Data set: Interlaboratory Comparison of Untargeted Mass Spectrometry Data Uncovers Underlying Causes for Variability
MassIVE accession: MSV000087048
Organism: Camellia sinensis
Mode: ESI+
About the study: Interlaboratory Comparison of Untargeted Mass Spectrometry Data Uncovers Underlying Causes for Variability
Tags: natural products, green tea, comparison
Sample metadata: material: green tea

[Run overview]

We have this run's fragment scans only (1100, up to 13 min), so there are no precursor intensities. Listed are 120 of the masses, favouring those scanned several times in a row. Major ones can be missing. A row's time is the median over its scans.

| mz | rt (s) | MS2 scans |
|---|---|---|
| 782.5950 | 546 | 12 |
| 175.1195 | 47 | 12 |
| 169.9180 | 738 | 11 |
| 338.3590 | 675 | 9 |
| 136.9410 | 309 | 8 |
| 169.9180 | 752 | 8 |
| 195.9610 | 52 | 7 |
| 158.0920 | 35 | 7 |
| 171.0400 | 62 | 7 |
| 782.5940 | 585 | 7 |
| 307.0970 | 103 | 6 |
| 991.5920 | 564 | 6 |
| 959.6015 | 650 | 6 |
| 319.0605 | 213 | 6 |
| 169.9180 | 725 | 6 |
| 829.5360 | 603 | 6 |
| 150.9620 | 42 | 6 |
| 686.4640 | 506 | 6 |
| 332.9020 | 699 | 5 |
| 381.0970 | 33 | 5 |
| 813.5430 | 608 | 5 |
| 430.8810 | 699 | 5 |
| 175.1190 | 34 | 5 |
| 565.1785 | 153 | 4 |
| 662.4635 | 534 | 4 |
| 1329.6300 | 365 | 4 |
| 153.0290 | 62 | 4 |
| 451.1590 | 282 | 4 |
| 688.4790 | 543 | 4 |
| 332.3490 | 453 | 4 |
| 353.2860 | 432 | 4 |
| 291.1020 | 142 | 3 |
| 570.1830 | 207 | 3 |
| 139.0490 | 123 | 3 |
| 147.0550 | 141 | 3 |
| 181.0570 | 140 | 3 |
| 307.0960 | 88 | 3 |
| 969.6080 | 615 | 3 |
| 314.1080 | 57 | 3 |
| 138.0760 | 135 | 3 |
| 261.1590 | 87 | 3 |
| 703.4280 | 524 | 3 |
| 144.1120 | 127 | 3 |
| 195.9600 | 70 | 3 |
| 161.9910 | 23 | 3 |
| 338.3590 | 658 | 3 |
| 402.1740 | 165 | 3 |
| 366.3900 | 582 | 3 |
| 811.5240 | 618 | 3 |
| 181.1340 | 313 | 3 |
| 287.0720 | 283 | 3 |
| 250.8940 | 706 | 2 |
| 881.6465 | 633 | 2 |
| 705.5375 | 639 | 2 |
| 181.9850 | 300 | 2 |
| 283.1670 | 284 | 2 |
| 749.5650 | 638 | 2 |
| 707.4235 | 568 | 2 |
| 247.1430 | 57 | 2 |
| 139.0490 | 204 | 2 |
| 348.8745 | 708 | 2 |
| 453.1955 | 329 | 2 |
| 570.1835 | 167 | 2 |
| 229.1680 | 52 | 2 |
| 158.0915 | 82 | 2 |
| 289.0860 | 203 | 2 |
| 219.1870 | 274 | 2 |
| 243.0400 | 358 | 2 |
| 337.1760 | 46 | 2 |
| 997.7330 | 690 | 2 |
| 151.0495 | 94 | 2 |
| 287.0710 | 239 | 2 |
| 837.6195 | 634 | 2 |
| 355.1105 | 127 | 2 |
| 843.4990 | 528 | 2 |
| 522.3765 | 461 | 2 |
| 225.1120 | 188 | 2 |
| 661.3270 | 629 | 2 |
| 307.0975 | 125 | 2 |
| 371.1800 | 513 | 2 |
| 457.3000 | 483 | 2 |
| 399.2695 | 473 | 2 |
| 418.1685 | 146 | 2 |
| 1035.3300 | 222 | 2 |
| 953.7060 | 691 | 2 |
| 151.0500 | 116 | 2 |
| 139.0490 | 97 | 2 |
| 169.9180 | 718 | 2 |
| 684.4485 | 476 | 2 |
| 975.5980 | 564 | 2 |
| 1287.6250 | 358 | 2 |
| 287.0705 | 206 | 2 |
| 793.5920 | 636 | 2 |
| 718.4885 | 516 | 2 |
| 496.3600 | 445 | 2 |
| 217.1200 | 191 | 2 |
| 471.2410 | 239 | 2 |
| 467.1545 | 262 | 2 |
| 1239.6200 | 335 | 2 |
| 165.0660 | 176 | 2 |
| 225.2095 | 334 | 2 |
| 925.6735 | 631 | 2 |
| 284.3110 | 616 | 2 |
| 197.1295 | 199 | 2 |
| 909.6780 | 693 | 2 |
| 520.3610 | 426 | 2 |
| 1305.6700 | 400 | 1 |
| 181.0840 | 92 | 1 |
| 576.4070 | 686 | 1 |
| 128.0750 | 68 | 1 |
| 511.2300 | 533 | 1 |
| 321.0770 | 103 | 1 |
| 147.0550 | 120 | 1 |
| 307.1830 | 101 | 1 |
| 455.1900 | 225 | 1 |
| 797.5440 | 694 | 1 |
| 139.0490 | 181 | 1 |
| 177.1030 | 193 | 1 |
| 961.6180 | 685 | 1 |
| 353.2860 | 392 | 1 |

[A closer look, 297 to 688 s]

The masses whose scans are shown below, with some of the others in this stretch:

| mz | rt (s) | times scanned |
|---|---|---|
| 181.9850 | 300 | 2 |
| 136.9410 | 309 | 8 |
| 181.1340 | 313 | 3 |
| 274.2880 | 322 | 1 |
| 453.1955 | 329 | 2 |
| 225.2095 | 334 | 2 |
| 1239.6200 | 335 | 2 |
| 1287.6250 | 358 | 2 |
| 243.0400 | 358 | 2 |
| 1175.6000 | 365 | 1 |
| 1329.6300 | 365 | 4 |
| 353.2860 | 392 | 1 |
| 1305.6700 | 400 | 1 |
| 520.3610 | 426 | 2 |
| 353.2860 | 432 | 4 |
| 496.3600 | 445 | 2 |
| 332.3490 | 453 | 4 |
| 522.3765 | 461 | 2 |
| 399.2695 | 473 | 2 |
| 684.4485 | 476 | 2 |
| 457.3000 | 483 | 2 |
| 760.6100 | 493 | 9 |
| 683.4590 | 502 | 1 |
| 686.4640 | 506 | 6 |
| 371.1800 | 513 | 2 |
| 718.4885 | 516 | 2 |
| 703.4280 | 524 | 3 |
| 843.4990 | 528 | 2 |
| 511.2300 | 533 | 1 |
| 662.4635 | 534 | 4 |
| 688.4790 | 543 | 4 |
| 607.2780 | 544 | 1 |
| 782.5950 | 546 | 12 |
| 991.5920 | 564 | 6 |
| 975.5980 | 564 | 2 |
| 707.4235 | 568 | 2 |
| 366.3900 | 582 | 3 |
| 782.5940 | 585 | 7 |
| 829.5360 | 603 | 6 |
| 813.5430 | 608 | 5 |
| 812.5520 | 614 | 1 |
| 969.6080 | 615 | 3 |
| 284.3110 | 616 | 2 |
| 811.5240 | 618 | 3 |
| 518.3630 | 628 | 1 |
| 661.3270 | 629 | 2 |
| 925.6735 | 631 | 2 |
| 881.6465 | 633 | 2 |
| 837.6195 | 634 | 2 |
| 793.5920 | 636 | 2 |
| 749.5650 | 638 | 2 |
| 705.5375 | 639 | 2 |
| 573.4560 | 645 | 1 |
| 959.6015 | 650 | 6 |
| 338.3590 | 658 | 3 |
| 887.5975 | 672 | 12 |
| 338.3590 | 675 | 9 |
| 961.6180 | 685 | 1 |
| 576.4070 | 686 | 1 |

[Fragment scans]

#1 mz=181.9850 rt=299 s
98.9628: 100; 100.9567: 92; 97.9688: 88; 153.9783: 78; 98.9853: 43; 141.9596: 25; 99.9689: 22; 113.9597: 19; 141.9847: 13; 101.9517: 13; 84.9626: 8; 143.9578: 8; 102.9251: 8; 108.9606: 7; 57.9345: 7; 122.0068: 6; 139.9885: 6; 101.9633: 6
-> Reads as inorganic or metal-containing ion.

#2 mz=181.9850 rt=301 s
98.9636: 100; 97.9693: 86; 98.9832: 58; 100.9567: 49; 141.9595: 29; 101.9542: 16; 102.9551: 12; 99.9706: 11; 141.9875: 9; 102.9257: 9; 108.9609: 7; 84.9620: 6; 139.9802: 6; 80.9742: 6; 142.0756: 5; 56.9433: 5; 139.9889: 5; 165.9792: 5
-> Reads as inorganic or metal-containing ion.

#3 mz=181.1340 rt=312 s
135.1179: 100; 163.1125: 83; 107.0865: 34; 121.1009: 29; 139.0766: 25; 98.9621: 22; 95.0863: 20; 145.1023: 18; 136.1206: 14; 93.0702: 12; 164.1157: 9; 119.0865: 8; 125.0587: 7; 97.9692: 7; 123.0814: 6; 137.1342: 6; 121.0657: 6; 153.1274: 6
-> Best ion formula, uncertain: C10H17N2O+. This ion alone may not settle the call.

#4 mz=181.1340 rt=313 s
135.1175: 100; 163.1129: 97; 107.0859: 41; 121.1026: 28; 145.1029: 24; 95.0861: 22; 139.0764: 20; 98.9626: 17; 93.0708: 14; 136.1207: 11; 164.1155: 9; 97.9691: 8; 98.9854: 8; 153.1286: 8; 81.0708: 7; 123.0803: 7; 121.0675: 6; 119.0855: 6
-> Best ion formula, uncertain: C10H17N2O+. This ion alone may not settle the call.

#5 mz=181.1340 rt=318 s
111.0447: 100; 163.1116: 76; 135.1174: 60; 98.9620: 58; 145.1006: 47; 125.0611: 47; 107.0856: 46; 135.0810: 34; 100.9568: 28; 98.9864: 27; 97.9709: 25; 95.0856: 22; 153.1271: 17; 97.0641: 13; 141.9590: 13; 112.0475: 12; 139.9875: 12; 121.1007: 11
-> Best ion formula, uncertain: C10H17N2O+. This ion alone may not settle the call. Some main peaks are unassigned, so the spectrum may be mixed.

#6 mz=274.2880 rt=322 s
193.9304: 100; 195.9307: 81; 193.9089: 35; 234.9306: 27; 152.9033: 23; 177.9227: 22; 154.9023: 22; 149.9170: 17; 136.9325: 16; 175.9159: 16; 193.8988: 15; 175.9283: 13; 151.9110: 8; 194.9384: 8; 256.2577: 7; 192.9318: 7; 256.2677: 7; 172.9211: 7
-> Reads as inorganic or metal-containing ion.

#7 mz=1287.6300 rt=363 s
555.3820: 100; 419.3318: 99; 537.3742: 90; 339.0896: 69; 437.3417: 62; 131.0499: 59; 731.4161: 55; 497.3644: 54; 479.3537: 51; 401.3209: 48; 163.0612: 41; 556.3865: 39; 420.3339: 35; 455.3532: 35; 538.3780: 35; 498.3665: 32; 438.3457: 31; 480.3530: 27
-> Best ion formula, uncertain: C63H99O27+. A better scan would help confirm this.

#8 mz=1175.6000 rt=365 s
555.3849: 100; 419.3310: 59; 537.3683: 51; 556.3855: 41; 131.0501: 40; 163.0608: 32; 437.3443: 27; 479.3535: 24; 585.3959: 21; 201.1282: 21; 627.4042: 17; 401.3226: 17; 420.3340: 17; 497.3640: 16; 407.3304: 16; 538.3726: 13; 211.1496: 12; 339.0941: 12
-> C61H91O22+; most likely C61H90O22 as [M+H]+. No structure assigned. Likely class: Prenol lipids.
Annotated peaks: 131.0501 = C9H7O+; 163.0608 = C6H11O5+; 201.1282 = C14H17O+; 211.1496 = C16H19+; 339.0941 = C12H19O11+; 407.3304 = C29H43O+; 419.3310 = C30H43O+

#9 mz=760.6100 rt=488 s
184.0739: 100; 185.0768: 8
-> Best ion formula, uncertain: C43H85NO7P+.

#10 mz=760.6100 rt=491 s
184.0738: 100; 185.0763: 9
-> Best ion formula, uncertain: C43H85NO7P+.

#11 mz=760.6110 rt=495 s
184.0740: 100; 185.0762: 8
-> Best ion formula, uncertain: C43H85NO7P+.

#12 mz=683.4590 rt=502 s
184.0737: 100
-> Tentatively the lipid PS 27:0 (C33H64NO10P, [M+NH4]+).
Annotated peaks: 184.0737 = C5H15NO4P+

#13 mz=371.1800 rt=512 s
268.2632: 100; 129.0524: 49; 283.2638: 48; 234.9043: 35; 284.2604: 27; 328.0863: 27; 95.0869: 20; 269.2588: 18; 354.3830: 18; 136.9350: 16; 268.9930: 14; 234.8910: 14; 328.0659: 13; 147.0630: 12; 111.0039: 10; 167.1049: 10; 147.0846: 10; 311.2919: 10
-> Reads as siloxane background ion. A better scan would help confirm this.

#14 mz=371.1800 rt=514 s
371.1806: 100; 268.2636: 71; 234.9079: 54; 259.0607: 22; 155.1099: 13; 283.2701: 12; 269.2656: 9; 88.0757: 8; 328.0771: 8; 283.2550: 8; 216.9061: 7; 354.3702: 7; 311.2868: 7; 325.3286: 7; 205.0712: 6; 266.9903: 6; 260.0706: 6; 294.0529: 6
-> Reads as siloxane background ion. A better scan would help confirm this.

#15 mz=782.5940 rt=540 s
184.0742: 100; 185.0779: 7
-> Best ion formula, uncertain: C45H83NO7P+. The selected precursor is its M+2 isotope peak.

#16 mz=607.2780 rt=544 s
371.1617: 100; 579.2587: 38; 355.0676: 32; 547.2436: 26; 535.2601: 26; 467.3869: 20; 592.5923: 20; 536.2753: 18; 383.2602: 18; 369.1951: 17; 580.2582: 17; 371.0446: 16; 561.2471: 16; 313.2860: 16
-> Reads as siloxane background ion. A better scan would help confirm this.

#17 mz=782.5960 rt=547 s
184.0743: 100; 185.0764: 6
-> Best ion formula, uncertain: C45H85NO7P+.

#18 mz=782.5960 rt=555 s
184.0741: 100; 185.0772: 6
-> Best ion formula, uncertain: C45H85NO7P+.

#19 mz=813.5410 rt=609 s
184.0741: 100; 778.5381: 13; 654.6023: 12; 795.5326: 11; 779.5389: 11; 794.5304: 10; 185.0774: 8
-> Reads as siloxane background ion. A better scan would help confirm this.

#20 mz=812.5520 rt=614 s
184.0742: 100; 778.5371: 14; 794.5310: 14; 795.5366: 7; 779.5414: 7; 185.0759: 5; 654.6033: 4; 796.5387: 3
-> Tentatively the lipid PC 36:5;O2 (C44H78NO10P, [M+H]+).
Annotated peaks: 794.5310 = C44H77NO9P+ loss of H2O

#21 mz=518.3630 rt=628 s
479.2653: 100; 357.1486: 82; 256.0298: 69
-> Reads as siloxane background ion. A better scan would help confirm this.

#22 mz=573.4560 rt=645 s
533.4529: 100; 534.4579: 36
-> Reads as siloxane background ion. A better scan would help confirm this.

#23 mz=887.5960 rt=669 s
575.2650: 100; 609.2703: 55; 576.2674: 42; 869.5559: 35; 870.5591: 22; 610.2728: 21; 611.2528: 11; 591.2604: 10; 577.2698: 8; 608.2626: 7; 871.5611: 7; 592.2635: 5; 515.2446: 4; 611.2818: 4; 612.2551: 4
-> Reads as siloxane background ion. A better scan would help confirm this.

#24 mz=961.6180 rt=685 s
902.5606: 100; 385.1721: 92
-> Reads as siloxane background ion. A better scan would help confirm this.

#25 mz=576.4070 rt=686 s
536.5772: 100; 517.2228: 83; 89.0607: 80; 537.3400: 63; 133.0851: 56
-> Reads as siloxane background ion. A better scan would help confirm this.

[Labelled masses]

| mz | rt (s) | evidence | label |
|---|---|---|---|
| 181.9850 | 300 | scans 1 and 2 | probably an inorganic or metal-containing ion |
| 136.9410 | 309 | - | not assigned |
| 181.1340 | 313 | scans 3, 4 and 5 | tentatively C10H17N2O+ |
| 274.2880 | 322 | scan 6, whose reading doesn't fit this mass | not assigned |
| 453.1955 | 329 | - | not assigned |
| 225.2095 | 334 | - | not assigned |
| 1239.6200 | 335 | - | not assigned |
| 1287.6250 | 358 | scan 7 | tentatively C63H99O27+ |
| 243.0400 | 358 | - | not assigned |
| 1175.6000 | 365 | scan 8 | probably C61H90O22 [M+H]+ |
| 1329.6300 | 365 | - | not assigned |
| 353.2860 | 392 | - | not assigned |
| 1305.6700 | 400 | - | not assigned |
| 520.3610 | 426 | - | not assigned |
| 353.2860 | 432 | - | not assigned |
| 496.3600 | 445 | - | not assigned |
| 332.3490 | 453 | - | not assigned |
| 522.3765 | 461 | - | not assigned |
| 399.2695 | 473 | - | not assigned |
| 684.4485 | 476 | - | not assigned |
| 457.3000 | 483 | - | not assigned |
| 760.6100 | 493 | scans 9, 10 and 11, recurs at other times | perhaps an isotope peak of C43H85NO7P+ (perhaps background, or a peak's tail) |
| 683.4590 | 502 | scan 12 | tentatively PS 27:0, C33H64NO10P [M+NH4]+ |
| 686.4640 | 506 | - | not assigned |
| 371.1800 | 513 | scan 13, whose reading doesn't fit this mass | not assigned |
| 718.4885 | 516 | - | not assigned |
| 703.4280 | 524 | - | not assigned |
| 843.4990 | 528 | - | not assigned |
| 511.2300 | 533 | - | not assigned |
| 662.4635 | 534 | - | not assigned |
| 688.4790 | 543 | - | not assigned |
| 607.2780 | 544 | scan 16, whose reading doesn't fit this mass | not assigned |
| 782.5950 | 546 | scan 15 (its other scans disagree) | perhaps an isotope peak of C45H83NO7P+ |
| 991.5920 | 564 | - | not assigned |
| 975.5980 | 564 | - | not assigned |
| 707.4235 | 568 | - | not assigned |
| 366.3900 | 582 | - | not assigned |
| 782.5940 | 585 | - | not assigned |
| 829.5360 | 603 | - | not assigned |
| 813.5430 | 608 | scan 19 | probably a siloxane background ion |
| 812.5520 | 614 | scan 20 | tentatively PC 36:5;O2, C44H78NO10P [M+H]+ |
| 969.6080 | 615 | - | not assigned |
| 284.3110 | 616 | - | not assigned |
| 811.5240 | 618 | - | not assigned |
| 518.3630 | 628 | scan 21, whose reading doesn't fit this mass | not assigned |
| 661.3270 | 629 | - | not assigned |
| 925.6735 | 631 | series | probably an ethoxylated polymer, in a series with steps of C2H4O |
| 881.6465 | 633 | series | probably an ethoxylated polymer, in a series with steps of C2H4O |
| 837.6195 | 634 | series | probably an ethoxylated polymer, in a series with steps of C2H4O |
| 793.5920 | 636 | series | probably an ethoxylated polymer, in a series with steps of C2H4O |
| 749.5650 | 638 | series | probably an ethoxylated polymer, in a series with steps of C2H4O |
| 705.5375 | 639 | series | probably an ethoxylated polymer, in a series with steps of C2H4O |
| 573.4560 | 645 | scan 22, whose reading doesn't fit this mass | probably an ethoxylated polymer, in a series with steps of C2H4O |
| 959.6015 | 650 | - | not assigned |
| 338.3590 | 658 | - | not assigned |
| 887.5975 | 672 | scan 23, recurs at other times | probably a siloxane background ion (perhaps background, or a peak's tail) |
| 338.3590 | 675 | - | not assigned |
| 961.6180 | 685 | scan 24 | probably a siloxane background ion |
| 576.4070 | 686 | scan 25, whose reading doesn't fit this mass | not assigned |